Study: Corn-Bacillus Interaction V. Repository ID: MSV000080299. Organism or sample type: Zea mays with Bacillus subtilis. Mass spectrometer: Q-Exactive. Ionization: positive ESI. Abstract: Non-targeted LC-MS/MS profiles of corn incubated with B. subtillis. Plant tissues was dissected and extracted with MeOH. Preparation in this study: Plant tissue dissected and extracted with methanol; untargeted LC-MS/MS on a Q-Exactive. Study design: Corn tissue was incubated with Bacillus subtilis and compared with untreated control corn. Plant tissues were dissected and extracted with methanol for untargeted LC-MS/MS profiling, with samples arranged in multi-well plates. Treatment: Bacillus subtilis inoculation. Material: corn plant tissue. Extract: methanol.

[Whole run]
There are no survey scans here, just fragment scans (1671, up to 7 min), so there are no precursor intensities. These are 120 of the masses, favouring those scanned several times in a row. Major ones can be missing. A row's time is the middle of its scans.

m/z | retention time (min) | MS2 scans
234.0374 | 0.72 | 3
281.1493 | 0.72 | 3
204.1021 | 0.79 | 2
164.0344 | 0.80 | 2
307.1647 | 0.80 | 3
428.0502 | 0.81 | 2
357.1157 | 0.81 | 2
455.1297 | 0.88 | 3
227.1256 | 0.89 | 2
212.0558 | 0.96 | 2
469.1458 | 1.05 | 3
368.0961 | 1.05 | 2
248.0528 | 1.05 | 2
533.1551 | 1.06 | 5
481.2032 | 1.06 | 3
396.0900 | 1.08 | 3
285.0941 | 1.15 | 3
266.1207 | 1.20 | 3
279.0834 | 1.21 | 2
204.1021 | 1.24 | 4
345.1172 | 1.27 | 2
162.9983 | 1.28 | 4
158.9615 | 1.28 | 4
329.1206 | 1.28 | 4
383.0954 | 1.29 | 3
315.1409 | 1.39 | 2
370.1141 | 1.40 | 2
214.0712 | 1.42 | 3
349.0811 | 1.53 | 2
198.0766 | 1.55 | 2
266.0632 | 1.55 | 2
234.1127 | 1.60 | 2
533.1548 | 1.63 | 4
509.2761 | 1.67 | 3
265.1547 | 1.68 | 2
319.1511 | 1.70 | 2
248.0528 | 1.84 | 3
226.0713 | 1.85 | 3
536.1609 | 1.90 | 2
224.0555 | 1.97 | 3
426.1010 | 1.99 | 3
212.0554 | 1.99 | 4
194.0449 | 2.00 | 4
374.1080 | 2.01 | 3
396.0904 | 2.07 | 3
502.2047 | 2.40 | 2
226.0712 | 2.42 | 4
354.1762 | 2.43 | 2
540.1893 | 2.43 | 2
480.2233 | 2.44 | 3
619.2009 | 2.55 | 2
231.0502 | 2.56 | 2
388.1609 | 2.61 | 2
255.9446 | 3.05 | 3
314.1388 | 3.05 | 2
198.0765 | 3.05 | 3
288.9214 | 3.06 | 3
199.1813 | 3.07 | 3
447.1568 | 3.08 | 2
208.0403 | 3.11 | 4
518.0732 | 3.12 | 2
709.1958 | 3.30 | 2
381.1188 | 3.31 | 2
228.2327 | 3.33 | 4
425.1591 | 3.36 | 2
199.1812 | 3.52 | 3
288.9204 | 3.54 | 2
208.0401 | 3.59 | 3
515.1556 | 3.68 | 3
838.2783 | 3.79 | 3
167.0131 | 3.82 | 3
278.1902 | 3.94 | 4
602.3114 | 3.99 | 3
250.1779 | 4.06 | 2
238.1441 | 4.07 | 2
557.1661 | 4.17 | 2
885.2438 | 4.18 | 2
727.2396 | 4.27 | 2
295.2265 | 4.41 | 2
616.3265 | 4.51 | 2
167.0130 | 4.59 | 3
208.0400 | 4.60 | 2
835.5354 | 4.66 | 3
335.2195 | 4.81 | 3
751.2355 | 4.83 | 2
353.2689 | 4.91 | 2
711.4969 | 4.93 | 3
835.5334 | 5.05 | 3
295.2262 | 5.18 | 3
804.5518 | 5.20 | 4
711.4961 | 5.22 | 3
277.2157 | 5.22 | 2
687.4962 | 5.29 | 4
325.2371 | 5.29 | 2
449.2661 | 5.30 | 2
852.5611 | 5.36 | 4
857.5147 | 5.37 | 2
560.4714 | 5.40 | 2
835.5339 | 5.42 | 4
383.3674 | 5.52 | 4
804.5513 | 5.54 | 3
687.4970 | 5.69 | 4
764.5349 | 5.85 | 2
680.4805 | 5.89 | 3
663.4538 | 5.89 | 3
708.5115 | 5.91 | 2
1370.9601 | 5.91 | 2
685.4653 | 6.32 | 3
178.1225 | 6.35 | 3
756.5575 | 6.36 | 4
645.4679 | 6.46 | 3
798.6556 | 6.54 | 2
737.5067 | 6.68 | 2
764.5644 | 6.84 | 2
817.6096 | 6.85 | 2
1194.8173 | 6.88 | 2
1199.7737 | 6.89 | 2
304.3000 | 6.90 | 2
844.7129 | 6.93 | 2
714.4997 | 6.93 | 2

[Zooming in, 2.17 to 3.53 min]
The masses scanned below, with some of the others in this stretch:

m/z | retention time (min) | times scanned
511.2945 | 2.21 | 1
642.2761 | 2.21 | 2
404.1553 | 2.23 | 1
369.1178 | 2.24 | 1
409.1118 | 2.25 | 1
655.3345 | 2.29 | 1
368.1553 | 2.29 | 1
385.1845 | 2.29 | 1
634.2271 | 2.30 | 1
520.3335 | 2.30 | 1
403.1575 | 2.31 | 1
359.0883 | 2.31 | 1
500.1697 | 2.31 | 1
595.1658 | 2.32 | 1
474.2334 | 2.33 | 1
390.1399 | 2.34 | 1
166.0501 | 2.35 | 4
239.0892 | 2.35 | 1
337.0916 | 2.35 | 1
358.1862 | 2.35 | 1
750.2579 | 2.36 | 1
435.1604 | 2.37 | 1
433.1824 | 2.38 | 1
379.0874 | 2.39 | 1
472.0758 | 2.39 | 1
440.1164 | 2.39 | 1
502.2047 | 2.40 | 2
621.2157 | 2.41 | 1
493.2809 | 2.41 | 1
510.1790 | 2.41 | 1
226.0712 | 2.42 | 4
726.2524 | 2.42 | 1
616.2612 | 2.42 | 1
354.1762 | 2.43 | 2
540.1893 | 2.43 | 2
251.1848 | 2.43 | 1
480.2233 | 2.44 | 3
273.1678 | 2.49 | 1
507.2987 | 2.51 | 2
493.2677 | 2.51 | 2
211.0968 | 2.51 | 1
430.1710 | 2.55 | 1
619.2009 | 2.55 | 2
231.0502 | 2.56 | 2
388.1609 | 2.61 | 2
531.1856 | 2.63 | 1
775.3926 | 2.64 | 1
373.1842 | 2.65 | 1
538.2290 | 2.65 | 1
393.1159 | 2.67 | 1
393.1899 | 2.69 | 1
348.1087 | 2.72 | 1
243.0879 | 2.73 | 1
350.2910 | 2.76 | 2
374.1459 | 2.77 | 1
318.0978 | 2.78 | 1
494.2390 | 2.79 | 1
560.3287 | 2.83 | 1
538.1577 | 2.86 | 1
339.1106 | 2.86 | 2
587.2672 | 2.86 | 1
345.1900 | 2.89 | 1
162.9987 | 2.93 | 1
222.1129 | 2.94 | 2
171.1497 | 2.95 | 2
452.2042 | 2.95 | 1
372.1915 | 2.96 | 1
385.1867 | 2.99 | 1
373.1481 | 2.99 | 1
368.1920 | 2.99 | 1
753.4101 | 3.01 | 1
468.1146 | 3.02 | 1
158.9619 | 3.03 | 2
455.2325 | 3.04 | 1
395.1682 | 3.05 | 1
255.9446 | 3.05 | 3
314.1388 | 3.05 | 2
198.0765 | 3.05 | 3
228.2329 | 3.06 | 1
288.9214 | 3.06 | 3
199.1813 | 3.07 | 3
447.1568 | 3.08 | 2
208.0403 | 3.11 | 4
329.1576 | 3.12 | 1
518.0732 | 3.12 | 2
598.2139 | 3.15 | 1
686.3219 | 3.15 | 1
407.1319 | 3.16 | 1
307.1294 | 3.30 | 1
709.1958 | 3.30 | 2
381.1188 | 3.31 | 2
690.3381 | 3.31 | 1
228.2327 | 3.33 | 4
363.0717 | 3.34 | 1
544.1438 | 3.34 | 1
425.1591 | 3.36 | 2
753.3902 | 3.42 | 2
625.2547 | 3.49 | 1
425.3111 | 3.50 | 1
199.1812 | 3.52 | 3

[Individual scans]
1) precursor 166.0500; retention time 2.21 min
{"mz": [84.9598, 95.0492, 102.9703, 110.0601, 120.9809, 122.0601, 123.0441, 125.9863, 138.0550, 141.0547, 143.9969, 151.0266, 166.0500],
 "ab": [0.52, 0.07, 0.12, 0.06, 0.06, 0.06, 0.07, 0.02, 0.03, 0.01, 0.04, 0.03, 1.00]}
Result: Composition C8H8NO3+; not identified further. May be an in-source fragment.

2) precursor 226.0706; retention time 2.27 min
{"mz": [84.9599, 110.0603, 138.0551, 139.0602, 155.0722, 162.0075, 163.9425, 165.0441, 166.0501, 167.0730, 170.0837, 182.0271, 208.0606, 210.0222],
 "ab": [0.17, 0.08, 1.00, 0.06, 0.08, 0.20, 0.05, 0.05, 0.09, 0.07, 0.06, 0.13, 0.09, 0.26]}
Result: Ion C10H12NO5+, likely [M+H]+ of C10H11NO5; structure open.

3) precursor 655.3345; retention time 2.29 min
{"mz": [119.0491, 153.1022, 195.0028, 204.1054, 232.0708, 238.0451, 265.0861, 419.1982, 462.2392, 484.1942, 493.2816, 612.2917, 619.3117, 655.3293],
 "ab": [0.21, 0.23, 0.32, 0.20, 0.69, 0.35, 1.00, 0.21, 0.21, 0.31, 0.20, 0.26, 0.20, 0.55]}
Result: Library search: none. Formula: undetermined. Neutral losses: 2 H2O to 619.3117, C6H10O5 to 493.2816. Low-mass fragments fit 153.1022 C8H13N2O+.

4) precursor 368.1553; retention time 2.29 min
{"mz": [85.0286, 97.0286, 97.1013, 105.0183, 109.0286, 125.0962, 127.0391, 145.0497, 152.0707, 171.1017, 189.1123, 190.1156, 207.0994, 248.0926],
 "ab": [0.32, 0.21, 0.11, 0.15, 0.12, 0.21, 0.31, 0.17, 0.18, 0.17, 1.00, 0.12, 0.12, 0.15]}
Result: Ion C14H26NO10+, likely [M+NH4]+ of C14H22O10; structure open.

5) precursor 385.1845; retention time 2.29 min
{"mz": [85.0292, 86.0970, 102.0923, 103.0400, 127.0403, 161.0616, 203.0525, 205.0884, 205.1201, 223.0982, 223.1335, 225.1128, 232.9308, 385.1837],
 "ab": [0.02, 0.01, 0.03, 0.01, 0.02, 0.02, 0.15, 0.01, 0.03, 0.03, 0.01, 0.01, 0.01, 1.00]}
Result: Ion formula probably C17H30NaO8+.

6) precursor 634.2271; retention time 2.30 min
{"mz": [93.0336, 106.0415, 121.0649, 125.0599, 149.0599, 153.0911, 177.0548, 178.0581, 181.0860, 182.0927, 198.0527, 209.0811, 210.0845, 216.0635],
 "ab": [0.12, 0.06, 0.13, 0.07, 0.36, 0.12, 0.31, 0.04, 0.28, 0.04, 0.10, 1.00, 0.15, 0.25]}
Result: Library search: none. Formula: undetermined. Low-mass fragments fit 125.0599 C7H9O2+, 121.0649 C8H9O+, 93.0336 C6H5O+.

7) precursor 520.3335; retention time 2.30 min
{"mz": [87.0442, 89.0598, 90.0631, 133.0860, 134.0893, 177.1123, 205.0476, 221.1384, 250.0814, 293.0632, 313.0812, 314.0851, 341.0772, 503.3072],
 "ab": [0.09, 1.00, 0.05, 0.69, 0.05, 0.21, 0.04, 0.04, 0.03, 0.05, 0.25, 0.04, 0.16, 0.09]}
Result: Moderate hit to undecaethylene glycol, OCCOCCOCCOCCOCCOCCOCCOCCOCCOCCOCCO; C22H46O12 as [M+NH4]+. The formula is firmer than the structure.

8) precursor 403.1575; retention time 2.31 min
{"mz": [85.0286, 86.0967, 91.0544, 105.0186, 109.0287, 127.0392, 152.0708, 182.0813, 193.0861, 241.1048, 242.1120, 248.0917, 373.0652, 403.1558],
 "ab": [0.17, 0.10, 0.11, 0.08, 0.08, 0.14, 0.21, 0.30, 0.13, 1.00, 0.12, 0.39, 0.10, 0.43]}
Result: Ion C16H28NaO10+, likely [M+Na]+ of C16H28O10; structure open.

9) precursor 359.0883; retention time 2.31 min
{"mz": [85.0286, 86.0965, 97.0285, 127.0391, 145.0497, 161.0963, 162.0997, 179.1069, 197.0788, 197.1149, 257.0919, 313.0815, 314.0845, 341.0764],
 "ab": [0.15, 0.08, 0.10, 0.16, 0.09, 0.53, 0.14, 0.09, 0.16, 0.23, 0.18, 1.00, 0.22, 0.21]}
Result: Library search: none. Ranked ion formulas (unconfirmed): C12H20N2NaO7S+ 0.67. The first would be C12H20N2O7S as [M+Na]+. Low-mass fragments fit 145.0497 C6H9O4+, 127.0391 C6H7O3+, 97.0285 C5H5O2+, 86.0965 C5H12N+, 85.0286 C4H5O2+.

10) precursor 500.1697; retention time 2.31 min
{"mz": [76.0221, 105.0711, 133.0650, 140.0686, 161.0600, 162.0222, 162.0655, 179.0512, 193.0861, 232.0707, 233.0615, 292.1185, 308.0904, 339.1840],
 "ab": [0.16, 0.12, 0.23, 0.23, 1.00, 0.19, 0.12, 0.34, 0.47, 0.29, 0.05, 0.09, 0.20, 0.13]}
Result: Ion C21H30N3O9S+, likely [M+H]+ of C21H29N3O9S; structure open. Likely class: Carboxylic acids and derivatives.
Possible structures for C21H29N3O9S [M+H]+ (probability):
S-sinapylglutathione, COc1cc(C=CCSCC(NC(=O)CCC(N)C(=O)O)C(=O)NCC(=O)O)cc(OC)c1O (0.43)
sinapyl-glutathione, COc1cc(C=CCNC(CCC(=O)NC(CS)C(=O)NCC(=O)O)C(=O)O)cc(OC)c1O (0.06)
something else (0.51)

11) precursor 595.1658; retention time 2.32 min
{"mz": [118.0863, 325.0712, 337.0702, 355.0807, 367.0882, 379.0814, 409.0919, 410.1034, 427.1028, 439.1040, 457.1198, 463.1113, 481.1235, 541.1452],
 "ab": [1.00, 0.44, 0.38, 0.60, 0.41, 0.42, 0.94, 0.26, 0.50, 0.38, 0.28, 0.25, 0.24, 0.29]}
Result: Composition C27H31O15+; not identified further.

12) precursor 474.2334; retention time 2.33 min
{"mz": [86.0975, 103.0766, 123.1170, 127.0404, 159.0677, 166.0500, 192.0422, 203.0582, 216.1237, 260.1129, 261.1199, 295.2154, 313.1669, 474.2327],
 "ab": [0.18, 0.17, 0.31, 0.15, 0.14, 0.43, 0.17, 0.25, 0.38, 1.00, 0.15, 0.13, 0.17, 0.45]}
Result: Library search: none. Formula: undetermined. Low-mass fragments fit 123.1170 C9H15+.

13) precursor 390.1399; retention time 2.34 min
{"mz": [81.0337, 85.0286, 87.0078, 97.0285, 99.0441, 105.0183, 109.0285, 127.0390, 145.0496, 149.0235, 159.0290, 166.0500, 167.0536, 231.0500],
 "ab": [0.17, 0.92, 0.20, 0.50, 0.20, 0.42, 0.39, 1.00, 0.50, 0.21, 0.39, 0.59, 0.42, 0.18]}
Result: Composition C16H24NO10+; not identified further.

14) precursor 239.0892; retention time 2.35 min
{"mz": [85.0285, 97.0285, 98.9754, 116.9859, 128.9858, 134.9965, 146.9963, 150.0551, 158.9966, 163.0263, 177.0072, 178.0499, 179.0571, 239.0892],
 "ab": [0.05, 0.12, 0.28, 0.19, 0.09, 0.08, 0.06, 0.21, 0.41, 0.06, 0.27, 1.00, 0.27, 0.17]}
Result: Composition C10H16NaO5+; not identified further. This ion alone may not settle the call. Some main peaks are unassigned, so the spectrum may be mixed.

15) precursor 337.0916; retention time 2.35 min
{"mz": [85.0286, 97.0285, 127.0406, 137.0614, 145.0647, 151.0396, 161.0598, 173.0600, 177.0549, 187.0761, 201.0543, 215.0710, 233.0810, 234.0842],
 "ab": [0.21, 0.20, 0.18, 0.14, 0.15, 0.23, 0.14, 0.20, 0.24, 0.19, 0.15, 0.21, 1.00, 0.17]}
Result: Reads as calcium adduct ion (CaC11H20N3O5Na+).

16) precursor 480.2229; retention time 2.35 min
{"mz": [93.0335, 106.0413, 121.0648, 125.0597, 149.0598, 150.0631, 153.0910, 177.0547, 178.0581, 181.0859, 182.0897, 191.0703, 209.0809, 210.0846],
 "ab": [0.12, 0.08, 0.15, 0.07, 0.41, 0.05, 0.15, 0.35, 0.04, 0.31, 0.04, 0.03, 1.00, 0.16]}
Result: Ion C24H34NO9+, likely [M+NH4]+ of C24H30O9; structure open.

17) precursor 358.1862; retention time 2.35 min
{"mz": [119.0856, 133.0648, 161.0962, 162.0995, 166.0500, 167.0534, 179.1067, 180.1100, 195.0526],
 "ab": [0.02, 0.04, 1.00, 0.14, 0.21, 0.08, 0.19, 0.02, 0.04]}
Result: Composition C17H28NO7+; not identified further.

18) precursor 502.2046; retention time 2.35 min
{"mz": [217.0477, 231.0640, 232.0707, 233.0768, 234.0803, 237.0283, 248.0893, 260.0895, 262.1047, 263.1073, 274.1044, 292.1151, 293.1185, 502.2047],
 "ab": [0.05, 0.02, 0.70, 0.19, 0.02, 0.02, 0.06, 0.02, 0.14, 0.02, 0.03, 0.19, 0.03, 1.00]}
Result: Ion C24H33NNaO9+, likely [M+Na]+ of C24H33NO9; structure open.
Possible structures for C24H33NO9 [M+Na]+ (probability):
COc1cc(C(NCCO)C(CO)Oc2c(OC)cc(C=CCO)cc2OC)cc(OC)c1O (in silico) (0.20)
something else (0.80)

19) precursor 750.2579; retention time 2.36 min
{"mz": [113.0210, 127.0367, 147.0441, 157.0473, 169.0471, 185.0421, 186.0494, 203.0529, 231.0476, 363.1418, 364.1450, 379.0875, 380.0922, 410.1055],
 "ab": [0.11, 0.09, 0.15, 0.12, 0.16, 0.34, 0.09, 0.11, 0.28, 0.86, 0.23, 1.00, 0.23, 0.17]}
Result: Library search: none. Ranked ion formulas (unconfirmed): C33H45NNaO17+ 0.26.

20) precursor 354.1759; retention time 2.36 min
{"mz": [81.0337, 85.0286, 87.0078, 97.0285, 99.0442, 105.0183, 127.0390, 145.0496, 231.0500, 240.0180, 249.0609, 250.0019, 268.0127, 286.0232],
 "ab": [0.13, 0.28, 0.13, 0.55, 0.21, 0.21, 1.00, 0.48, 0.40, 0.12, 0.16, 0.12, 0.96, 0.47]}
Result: Ion C14H28NO9+, likely [M+NH4]+ of C14H24O9; structure open.

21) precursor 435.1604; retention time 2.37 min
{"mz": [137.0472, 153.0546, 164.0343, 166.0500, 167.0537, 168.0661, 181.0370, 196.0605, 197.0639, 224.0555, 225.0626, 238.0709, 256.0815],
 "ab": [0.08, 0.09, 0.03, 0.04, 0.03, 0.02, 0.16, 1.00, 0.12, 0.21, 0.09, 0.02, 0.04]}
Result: Ion C17H27N2O11+, likely [M+NH4]+ of C17H23NO11; structure open.
Possible structures for C17H23NO11 [M+NH4]+ (probability):
HDM2BOA-glucoside, COc1ccc2c(c1OC)OC(OC1OC(CO)C(O)C(O)C1O)C(=O)N2OC (0.48)
something else (0.52)

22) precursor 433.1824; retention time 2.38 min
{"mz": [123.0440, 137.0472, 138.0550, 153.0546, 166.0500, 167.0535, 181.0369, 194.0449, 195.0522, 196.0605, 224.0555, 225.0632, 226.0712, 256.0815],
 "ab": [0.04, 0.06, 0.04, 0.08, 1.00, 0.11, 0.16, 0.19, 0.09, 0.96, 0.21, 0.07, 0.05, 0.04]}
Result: Ion C18H29N2O10+, likely [M+NH4]+ of C18H25NO10; structure open.

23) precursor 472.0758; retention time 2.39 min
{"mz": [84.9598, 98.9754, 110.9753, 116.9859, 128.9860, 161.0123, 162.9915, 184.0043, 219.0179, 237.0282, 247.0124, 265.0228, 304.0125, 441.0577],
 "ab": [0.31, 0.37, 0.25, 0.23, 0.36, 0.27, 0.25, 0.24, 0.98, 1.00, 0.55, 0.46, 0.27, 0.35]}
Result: Likely metal adduct ion.

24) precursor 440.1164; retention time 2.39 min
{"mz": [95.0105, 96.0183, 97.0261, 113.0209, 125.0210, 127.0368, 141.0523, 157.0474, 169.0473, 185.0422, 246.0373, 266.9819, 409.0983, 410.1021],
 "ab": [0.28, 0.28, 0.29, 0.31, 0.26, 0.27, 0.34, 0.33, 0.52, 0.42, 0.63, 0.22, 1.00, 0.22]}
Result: Comes out with scan 21, and together they fit one molecule, C17H23NO11, as [M+NH4]+ there and [M+Na]+ here. So this ion is probably C17H23NNaO11+.
Possible structures for C17H23NO11 [M+Na]+ (probability):
HDM2BOA-glucoside, COc1ccc2c(c1OC)OC(OC1OC(CO)C(O)C(O)C1O)C(=O)N2OC (0.44)
something else (0.56)

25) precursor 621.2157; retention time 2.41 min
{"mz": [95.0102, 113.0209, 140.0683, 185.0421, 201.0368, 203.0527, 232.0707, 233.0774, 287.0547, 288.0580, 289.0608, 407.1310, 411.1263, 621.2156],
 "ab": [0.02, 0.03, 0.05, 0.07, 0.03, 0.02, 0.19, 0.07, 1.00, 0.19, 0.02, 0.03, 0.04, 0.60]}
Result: Ion C28H38NaO14+, likely [M+Na]+ of C28H38O14; structure open.
Possible structures for C28H38O14 [M+Na]+ (probability):
COc1cc(C(O)C(COC2OC(CO)C(O)C(O)C2O)Oc2c(OC)cc(CC=CO)cc2OC)cc(OC)c1O (0.10)
COc1cc(C(OC2OC(CO)C(O)C(O)C2O)C(CO)Oc2c(OC)cc(C=CCO)cc2OC)cc(OC)c1O (0.09)
COc1cc(C=CCO)cc(OC)c1OC(CO)C(O)c1cc(OC)c(OC2OC(CO)C(O)C(O)C2O)c(OC)c1 (0.04)
something else (0.77)

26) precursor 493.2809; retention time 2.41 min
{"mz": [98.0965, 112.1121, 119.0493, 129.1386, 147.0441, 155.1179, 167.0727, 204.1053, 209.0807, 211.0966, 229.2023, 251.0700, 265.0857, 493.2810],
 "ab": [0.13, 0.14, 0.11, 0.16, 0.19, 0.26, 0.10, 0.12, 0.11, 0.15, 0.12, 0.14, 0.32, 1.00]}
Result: [M+H]+ of C28H36N4O4; a weak lead is O=C1C2c3cc(ccc3OC2c2ccc(O)cc2)C2CC(O)=NCCCN1CCCCNCCCN2 or something close to it. Likely class: 2-arylbenzofuran flavonoids.
Possible structures for C28H36N4O4 [M+H]+ (probability):
O=C1C2c3cc(ccc3OC2c2ccc(O)cc2)C2CC(O)=NCCCN1CCCCNCCCN2 (0.38)
O=C1CC2NCCCNCCCCN(CCCN1)C(=O)C=Cc1ccc(O)c(c1)Oc1ccc2cc1 (0.10)
O=C1CC2NCCCNCCCCN(CCCN1)C(=O)C1c3c(cccc32)OC1c1ccc(O)cc1 (0.05)
something else (0.47)

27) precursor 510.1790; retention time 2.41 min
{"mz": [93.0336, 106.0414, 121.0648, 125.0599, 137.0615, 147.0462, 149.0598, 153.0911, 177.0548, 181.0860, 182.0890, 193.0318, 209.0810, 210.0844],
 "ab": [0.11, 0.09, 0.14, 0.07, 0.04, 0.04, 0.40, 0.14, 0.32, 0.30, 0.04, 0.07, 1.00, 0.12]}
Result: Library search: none. Formula: undetermined. Low-mass fragments fit 125.0599 C7H9O2+, 121.0648 C8H9O+, 93.0336 C6H5O+.

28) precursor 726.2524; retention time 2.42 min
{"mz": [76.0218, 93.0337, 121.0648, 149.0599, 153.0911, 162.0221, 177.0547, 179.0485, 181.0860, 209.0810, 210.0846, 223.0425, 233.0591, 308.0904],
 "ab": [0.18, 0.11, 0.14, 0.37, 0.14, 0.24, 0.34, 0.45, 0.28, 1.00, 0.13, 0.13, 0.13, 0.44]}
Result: Ion formula probably C32H44N3O14S+.
Possible structures for C32H43N3O14S [M+H]+ (probability):
COc1cc(C(SCC(NC(=O)CCC(N)C(=O)O)C(=O)NCC(=O)O)C(CO)Oc2c(OC)cc(C=CCO)cc2OC)cc(OC)c1O (in silico) (0.12)
something else (0.88)

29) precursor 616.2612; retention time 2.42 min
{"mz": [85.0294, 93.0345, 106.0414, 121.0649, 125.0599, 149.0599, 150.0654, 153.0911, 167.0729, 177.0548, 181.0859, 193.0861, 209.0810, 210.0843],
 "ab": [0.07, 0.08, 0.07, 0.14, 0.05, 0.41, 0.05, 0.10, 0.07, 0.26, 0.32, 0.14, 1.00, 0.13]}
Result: Appears at about the same time as scan 25, and the two masses fit one molecule, C28H38O14, as [M+Na]+ there and [M+NH4]+ here. [M+NH4]+ of C28H38O14; a weak lead is COc1cc(C(O)C(COC2OC(CO)C(O)C(O)C2O)Oc2c(OC)cc(C=CCO)cc2OC)cc(OC)c1O or something close to it.
Possible structures for C28H38O14 [M+NH4]+ (probability):
COc1cc(C(O)C(COC2OC(CO)C(O)C(O)C2O)Oc2c(OC)cc(C=CCO)cc2OC)cc(OC)c1O (0.07)
COc1cc(C=CCO)cc(OC)c1OC(CO)C(O)c1cc(OC)c(OC2OC(CO)C(O)C(O)C2O)c(OC)c1 (0.04)
COc1cc(C(O)C(COC2C(O)OC(CO)C(O)C2O)Oc2c(OC)cc(C=CCO)cc2OC)cc(OC)c1O (0.03)
something else (0.86)

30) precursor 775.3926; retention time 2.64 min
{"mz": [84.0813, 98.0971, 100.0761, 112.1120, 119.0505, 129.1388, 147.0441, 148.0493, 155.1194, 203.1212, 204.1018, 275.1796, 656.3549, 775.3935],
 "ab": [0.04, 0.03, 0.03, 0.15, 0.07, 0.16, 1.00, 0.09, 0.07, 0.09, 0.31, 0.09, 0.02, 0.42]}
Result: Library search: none. Formula: undetermined. Low-mass fragments fit 129.1388 C7H17N2+, 112.1120 C7H14N+.

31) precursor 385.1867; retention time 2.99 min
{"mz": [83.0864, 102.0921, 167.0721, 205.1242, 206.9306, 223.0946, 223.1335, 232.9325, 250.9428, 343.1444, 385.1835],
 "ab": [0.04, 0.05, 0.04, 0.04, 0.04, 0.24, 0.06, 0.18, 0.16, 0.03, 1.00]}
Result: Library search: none. Formula: undetermined. Neutral losses: C6H10O5 to 223.1335, C6H12O6 to 205.1242. Low-mass fragments fit 102.0921 C5H12NO+.

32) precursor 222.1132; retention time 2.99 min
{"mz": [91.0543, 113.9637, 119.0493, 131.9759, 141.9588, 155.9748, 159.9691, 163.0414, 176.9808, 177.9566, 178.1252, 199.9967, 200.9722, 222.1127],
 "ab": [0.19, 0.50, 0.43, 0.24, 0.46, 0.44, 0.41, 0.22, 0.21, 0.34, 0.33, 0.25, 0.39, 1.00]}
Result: Ion formula probably C12H16NO3+. Some main peaks are unassigned, so the spectrum may be mixed.

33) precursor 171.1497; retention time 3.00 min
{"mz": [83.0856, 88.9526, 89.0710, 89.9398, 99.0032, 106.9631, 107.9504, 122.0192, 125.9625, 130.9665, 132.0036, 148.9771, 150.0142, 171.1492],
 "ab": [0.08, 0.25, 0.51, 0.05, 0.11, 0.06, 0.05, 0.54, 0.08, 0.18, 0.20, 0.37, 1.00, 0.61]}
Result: Ion formula probably C9H19N2O+. The call may need more than this one scan. Some main peaks are unassigned, so the spectrum may be mixed.

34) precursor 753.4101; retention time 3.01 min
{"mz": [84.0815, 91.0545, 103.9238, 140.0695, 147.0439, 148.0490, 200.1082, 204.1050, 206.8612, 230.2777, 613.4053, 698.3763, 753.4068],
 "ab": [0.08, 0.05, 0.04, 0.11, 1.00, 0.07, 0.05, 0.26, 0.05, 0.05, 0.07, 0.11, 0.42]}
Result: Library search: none. Formula: undetermined. Low-mass fragments fit 91.0545 C7H7+, 84.0815 C5H10N+.

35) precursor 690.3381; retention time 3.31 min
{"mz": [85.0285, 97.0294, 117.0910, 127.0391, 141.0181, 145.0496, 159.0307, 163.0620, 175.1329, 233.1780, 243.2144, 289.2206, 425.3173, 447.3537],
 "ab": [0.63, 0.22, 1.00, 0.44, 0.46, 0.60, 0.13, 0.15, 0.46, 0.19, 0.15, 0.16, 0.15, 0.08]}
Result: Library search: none. Formula: undetermined. Low-mass fragments fit 127.0391 C6H7O3+, 117.0910 C6H13O2+, 85.0285 C4H5O2+.

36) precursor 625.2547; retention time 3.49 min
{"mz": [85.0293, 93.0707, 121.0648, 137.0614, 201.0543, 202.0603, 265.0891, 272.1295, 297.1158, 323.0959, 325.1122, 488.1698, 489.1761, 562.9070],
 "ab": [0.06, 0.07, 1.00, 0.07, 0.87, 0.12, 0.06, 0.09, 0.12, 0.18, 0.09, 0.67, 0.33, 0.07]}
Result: Ion C36H37N2O8+, likely [M+H]+ of C36H36N2O8; structure open.
Possible structures for C36H36N2O8 [M+H]+ (probability):
Cannabisin D, COc1cc(C2c3cc(O)c(OC)cc3C=C(C(=O)NCCc3ccc(O)cc3)C2C(=O)NCCc2ccc(O)cc2)ccc1O (0.10)
Grossamide or its isomer, COc1cc(C2Oc3c(OC)cc(C=CC(=O)NCCc4ccc(O)cc4)cc3C2C(=O)NCCc2ccc(O)cc2)ccc1O (0.09)
Heliotropamide, COc1cc(C=C2C(=O)N(CCc3ccc(O)cc3)C(c3ccc(O)c(OC)c3)C2C(=O)NCCc2ccc(O)cc2)ccc1O (0.05)
COc1cc(C=C(C(=O)NCCc2ccc(O)cc2)C(=Cc2ccc(O)c(OC)c2)C(=O)NCCc2ccc(O)cc2)ccc1O (0.05)
COc1cc(C2c3cc(O)c(OC)cc3C(=CC(=O)NCCc3ccc(O)cc3)C2C(=O)NCCc2ccc(O)cc2)ccc1O (0.05)
something else (0.66)

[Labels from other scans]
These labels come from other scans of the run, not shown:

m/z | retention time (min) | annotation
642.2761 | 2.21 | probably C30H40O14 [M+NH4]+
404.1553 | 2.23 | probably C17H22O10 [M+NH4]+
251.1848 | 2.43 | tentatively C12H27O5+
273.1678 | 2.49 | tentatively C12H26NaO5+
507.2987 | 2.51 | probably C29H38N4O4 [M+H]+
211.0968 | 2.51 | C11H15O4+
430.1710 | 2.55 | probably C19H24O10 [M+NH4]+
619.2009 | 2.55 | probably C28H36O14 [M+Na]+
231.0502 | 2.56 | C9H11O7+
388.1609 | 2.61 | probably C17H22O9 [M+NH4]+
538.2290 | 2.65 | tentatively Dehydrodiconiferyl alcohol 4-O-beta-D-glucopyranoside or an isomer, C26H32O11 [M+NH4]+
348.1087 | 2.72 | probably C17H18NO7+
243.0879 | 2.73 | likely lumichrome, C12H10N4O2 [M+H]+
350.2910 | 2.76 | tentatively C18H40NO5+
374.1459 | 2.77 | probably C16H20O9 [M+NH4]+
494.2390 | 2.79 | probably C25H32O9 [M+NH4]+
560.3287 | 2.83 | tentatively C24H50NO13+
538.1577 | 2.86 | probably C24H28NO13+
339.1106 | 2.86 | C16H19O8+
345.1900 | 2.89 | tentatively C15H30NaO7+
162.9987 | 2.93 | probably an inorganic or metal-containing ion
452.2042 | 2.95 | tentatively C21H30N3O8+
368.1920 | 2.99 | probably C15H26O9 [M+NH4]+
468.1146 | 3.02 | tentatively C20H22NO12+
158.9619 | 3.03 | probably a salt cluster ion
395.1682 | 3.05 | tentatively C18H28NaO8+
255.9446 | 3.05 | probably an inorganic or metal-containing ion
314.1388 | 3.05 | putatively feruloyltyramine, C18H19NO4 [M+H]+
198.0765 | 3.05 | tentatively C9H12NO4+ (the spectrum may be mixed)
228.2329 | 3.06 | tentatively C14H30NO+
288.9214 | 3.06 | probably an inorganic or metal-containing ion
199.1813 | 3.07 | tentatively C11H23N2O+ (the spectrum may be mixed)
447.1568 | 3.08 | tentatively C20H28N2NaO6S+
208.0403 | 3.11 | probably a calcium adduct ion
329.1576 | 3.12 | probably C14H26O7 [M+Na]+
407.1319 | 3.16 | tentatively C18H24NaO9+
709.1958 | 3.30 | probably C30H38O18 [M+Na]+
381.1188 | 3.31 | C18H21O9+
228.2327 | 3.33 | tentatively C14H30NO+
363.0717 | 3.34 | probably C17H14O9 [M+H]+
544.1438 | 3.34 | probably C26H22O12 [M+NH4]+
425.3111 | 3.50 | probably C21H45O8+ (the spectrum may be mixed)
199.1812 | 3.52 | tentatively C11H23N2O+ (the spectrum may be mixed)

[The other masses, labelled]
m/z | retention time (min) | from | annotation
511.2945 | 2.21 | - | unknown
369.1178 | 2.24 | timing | probably [M+H-H2O]+ of the molecule that gives 404.1553 (C17H22O10)
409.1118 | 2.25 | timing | probably [M+Na]+ of the molecule that gives 404.1553 (C17H22O10)
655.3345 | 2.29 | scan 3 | unknown
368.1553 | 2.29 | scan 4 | probably C14H22O10 [M+NH4]+
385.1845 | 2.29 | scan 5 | tentatively C17H30NaO8+
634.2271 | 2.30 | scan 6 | unknown
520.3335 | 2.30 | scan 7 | tentatively undecaethylene glycol or an isomer, C22H46O12 [M+NH4]+, usually a lab contaminant
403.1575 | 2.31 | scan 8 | probably C16H28O10 [M+Na]+
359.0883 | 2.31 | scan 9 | unknown
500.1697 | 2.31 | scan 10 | probably C21H29N3O9S [M+H]+
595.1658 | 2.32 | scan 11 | probably C27H31O15+
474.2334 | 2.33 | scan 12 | unknown
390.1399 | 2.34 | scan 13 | C16H24NO10+
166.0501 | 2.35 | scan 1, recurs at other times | probably C8H8NO3+ (perhaps background, or a peak's tail)
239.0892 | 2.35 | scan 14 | probably C10H16NaO5+ (the spectrum may be mixed)
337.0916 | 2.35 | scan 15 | probably a calcium adduct ion
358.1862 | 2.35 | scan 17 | C17H28NO7+
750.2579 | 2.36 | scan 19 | unknown
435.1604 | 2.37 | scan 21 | probably C17H23NO11 [M+NH4]+
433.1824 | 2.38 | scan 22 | probably C18H25NO10 [M+NH4]+
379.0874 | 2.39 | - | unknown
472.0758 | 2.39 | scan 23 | probably a metal adduct ion
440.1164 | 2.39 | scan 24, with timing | probably [M+Na]+ of the molecule that gives 435.1604 (C17H23NO11)
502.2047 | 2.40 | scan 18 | probably C24H33NO9 [M+Na]+
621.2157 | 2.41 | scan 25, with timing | probably [M+Na]+ of the molecule that gives 616.2612 (C28H38O14)
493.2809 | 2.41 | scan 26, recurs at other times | tentatively O=C1C2c3cc(ccc3OC2c2ccc(O)cc2)C2CC(O)=NCCCN1CCCCNCCCN2 or an isomer, C28H36N4O4 [M+H]+ (perhaps background, or a peak's tail)
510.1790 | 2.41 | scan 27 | unknown
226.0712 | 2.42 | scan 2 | probably C10H11NO5 [M+H]+
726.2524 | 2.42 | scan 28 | tentatively C32H44N3O14S+
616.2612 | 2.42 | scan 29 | tentatively COc1cc(C(O)C(COC2OC(CO)C(O)C(O)C2O)Oc2c(OC)cc(C=CCO)cc2OC)cc(OC)c1O or an isomer, C28H38O14 [M+NH4]+
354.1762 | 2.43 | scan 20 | probably C14H24O9 [M+NH4]+
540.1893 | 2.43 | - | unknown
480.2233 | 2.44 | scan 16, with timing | probably [M+H]+ of the molecule that gives 502.2047 (C24H33NO9)
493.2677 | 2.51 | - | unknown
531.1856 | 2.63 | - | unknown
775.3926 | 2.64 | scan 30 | unknown
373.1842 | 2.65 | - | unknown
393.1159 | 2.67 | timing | probably [M+Na]+ of the molecule that gives 388.1609 (C17H22O9)
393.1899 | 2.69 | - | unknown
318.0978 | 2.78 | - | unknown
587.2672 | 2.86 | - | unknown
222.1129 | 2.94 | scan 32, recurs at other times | tentatively C12H16NO3+ (the spectrum may be mixed) (perhaps background, or a peak's tail)
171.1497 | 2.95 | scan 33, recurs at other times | tentatively C9H19N2O+ (the spectrum may be mixed) (perhaps background, or a peak's tail)
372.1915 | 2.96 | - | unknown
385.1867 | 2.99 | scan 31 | unknown
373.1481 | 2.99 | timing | probably [M+Na]+ of the molecule that gives 368.1920 (C15H26O9)
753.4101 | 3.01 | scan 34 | unknown
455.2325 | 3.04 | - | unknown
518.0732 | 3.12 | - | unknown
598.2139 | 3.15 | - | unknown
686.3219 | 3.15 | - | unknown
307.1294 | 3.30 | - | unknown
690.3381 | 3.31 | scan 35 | unknown
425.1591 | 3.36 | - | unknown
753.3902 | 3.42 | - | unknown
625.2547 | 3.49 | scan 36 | probably C36H36N2O8 [M+H]+

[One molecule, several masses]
- At 2.23 min, 3 masses probably come from one molecule, C17H22O10: 404.1553 [M+NH4]+, 409.1118 [M+Na]+ and 369.1178 [M+H-H2O]+.
- At 2.37 min, 2 masses probably come from one molecule, C17H23NO11: 435.1604 [M+NH4]+ and 440.1164 [M+Na]+.
- At 2.40 min, 2 masses probably come from one molecule, C24H33NO9: 502.2047 [M+Na]+ and 480.2233 [M+H]+.
- At 2.42 min, 2 masses probably come from one molecule, tentatively COc1cc(C(O)C(COC2OC(CO)C(O)C(O)C2O)Oc2c(OC)cc(C=CCO)cc2OC)cc(OC)c1O or an isomer (C28H38O14): 616.2612 [M+NH4]+ and 621.2157 [M+Na]+.
- At 2.61 min, 2 masses probably come from one molecule, C17H22O9: 388.1609 [M+NH4]+ and 393.1159 [M+Na]+.
- At 2.99 min, 2 masses probably come from one molecule, C15H26O9: 368.1920 [M+NH4]+ and 373.1481 [M+Na]+.